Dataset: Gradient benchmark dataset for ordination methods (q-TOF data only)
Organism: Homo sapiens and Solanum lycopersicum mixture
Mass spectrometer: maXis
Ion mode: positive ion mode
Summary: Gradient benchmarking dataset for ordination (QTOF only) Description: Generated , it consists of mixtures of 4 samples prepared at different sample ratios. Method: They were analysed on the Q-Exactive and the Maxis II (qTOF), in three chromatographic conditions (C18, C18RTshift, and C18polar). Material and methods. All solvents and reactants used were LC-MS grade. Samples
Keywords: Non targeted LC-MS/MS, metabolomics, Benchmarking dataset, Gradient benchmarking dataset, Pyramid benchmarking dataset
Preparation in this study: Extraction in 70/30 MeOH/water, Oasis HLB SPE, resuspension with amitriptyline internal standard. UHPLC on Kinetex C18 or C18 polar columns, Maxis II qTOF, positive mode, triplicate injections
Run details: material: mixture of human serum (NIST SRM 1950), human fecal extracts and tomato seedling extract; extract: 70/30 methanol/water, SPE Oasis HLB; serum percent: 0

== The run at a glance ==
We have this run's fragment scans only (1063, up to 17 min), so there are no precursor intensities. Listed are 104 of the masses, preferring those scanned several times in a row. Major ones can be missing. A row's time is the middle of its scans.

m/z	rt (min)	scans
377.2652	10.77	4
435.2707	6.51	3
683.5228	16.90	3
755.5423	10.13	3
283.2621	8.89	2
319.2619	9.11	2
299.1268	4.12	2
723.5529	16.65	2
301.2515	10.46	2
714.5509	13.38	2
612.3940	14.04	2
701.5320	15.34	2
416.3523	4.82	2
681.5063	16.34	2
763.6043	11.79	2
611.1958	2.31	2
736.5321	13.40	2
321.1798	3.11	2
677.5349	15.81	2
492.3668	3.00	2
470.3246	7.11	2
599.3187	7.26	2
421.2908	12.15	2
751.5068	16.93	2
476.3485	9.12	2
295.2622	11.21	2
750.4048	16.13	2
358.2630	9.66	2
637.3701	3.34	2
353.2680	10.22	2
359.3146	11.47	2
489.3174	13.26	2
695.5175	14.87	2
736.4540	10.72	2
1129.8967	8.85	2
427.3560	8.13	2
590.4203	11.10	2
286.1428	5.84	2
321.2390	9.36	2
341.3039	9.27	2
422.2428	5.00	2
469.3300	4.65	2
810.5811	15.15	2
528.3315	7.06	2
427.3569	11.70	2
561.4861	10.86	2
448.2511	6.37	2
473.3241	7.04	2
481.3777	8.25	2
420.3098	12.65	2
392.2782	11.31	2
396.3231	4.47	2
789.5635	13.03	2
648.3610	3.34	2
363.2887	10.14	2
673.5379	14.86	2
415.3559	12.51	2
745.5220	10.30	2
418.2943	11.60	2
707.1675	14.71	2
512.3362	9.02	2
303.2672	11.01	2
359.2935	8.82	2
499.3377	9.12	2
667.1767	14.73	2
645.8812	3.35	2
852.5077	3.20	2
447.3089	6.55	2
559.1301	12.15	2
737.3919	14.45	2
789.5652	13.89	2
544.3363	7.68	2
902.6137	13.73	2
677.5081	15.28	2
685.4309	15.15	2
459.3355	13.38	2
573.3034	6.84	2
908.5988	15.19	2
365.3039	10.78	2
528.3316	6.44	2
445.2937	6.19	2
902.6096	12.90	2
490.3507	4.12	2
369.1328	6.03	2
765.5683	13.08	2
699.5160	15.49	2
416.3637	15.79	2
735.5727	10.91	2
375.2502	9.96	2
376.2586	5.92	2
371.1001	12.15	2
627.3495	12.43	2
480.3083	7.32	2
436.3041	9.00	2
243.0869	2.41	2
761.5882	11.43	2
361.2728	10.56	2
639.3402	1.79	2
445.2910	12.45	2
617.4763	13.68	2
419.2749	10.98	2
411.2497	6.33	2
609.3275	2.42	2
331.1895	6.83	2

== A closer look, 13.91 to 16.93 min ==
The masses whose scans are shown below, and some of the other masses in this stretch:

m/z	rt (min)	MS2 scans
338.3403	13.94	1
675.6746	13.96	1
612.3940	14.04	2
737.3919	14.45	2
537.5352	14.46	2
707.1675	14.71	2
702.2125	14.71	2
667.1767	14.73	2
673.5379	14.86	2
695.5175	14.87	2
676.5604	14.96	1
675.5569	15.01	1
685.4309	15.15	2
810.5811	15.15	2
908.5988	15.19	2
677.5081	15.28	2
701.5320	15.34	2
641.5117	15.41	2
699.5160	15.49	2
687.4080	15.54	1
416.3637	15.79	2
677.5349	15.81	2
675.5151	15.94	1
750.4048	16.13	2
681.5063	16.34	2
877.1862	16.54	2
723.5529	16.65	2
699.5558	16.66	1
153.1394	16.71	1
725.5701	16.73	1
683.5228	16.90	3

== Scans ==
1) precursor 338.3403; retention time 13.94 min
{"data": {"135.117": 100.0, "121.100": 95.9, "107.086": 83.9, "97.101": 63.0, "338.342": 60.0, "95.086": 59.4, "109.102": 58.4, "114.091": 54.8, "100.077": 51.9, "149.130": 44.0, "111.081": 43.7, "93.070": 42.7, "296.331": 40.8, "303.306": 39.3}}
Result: Ion C22H44NO+, likely [M+H]+ of C22H43NO; structure open. (p = 0.96). Likely class: Fatty Acyls.
Fragment ions:
93.070 = C7H9+
95.086 = C7H11+
97.101 = C7H13+
107.086 = C8H11+
111.081 = C7H11O+
114.091 = C6H12NO+
135.117 = C10H15+
296.331 = C20H42N+ (loss of C2H2O)
338.342 = precursor

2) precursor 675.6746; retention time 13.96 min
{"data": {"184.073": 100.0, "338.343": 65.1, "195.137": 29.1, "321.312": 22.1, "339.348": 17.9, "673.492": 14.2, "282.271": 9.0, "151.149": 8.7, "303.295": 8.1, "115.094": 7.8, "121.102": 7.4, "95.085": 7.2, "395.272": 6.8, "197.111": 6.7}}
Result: Appears at about the same time as scan 1, and the two masses fit one molecule, C22H43NO, as [M+H]+ there and [2M+H]+ here. Without that clue: The ion at 338.343 would be the monomer if this is a proton-bound dimer. Small ions: 95.085 C7H11+. No formula scored well. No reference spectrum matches.

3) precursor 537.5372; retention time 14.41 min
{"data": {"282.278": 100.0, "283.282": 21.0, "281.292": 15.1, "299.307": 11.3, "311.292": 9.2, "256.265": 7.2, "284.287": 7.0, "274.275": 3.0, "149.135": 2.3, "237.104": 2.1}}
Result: Tentatively N-[2-(hexadecanoylamino)ethyl]hexadecanamide, CCCCCCCCCCCCCCCC(=O)NCCNC(=O)CCCCCCCCCCCCCCC or a related isomer (C34H68N2O2, [M+H]+). (p = 0.52). Likely class: Fatty Acyls.
Structure candidates for C34H68N2O2 [M+H]+, most likely first:
41% N-[2-(hexadecanoylamino)ethyl]hexadecanamide, CCCCCCCCCCCCCCCC(=O)NCCNC(=O)CCCCCCCCCCCCCCC
59% other
Fragment ions:
282.278 = C18H36NO+
311.292 = C20H39O2+

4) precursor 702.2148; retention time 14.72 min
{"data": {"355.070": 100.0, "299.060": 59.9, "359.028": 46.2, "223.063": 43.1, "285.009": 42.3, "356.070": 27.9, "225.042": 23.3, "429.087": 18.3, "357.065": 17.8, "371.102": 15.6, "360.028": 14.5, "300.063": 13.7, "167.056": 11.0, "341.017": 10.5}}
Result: Likely siloxane background ion. (p = 0.95)

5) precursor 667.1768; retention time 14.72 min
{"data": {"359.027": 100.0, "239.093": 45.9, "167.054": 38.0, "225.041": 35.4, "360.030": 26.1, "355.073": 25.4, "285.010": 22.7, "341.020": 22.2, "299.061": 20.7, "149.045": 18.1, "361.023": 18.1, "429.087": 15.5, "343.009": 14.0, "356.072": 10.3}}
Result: Likely siloxane background ion. (p = 0.95)

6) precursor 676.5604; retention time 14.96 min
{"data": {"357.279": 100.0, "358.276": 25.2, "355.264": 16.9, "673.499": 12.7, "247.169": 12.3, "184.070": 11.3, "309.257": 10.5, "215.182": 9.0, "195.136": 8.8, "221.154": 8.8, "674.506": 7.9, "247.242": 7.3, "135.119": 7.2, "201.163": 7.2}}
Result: Best ion formula, uncertain: C42H75O6+. The selected precursor is its M+1 isotope peak. (p = 0.55)

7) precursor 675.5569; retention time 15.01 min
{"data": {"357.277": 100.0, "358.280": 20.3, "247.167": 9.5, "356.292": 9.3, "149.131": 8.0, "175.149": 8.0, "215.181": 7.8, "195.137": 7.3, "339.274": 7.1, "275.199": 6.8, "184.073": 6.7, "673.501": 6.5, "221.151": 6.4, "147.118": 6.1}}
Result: Ion C42H75O6+, likely [M+H]+ of C42H74O6; structure open. (p = 0.82). Likely class: Steroids and steroid derivatives. This scan alone may not settle the call.
Structure candidates for C42H74O6 [M+H]+, most likely first:
7% CCCCCCC(O)CCCCCCCCCCC(=O)OC1CCC2(C)C(CCC3C2CC(O)C2(C)C(C(C)CCC(=O)O)CCC32)C1 (in silico)
5% CCCCCCC(O)CCCCCCCCCCC(=O)OC1CCC2(C)C(C1)CC(O)C1C2CCC2(C)C(C(C)CCC(=O)O)CCC12 (in silico)
88% other
Fragment ions:
195.137 = C12H19O2+
275.199 = C18H27O2+
357.277 = C24H37O2+

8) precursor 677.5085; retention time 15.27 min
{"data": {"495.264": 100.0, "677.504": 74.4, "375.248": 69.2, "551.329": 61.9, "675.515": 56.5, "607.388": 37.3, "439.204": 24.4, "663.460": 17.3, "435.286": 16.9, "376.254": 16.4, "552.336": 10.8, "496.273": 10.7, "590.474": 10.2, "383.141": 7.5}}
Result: Best ion formula, uncertain: C37H70N2NaO7+. This ion alone may not settle the call. Much of the strong signal is not assigned to this ion.

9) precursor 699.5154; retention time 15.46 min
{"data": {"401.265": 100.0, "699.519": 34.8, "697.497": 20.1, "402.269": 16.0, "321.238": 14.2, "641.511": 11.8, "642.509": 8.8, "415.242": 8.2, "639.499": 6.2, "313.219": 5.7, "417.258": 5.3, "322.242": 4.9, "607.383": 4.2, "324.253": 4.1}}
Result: Best ion formula, uncertain: C41H72NaO7+. This scan alone may not settle the call. (p = 0.77).
Fragment ions:
321.238 = C18H34NaO3+
401.265 = C23H38NaO4+
639.499 = C41H67O5+
699.519 = precursor

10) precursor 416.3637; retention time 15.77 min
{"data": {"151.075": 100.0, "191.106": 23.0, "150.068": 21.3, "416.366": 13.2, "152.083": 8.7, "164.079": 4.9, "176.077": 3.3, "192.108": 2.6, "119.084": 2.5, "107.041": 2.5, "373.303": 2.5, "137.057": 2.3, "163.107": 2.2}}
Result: Small ions: 151.075 C9H11O2+. Formula candidates: C24H51NO2P+, score 0.16. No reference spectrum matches.

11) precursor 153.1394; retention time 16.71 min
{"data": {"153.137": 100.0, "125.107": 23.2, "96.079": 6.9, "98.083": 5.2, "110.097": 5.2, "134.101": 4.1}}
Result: Small ions: 125.107 C7H13N2+, 110.097 C7H12N+. No formula scored well. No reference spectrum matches.

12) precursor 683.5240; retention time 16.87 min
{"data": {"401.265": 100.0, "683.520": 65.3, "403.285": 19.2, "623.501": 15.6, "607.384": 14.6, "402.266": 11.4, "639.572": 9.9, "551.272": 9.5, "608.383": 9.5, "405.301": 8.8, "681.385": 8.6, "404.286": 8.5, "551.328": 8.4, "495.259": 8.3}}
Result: Best ion formula, uncertain: C41H72NaO6+. This scan alone may not settle the call. (p = 0.65).
Fragment ions:
401.265 = C23H38NaO4+
403.285 = C25H39O4+
405.301 = C25H41O4+
683.520 = precursor

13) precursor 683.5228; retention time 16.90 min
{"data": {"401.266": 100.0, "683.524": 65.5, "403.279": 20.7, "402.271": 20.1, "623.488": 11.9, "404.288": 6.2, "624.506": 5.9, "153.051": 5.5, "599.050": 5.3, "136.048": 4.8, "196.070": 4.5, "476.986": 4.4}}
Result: Ion C41H72NaO6+, likely [M+Na]+ of C41H72O6; structure open. This scan alone may not settle the call. (p = 0.74).
Fragment ions:
153.051 = C6H10NaO3+
401.266 = C23H38NaO4+
403.279 = C23H40NaO4+
683.524 = precursor

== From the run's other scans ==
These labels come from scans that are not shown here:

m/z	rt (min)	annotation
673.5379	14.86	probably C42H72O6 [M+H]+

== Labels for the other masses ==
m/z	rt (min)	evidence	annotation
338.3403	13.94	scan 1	probably C22H43NO [M+H]+
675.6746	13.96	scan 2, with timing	probably [2M+H]+ of the molecule that gives 338.3403 (C22H43NO)
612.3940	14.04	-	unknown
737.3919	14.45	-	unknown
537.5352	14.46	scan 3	tentatively N-[2-(hexadecanoylamino)ethyl]hexadecanamide or an isomer, C34H68N2O2 [M+H]+, usually a lab contaminant
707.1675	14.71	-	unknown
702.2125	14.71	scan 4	probably a siloxane background ion
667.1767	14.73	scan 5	probably a siloxane background ion
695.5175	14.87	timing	probably [M+Na]+ of the molecule that gives 673.5379 (C42H72O6)
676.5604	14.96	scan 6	perhaps an isotope peak of C42H75O6+
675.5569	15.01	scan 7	probably C42H74O6 [M+H]+
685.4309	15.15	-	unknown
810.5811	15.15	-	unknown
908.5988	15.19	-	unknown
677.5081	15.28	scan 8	tentatively C37H70N2NaO7+ (the spectrum may be mixed)
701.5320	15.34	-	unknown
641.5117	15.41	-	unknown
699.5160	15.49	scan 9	tentatively C41H72NaO7+
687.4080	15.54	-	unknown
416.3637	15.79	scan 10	unknown
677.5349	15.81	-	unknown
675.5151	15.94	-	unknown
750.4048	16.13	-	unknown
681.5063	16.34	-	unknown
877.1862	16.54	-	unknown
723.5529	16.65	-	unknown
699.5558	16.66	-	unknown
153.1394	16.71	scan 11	unknown
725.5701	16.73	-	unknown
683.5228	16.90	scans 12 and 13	probably C41H72O6 [M+Na]+

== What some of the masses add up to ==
- At 13.94 min, 2 masses probably come from one molecule, C22H43NO: 338.3403 [M+H]+ and 675.6746 [2M+H]+.
- At 14.86 min, 2 masses probably come from one molecule, C42H72O6: 673.5379 [M+H]+ and 695.5175 [M+Na]+.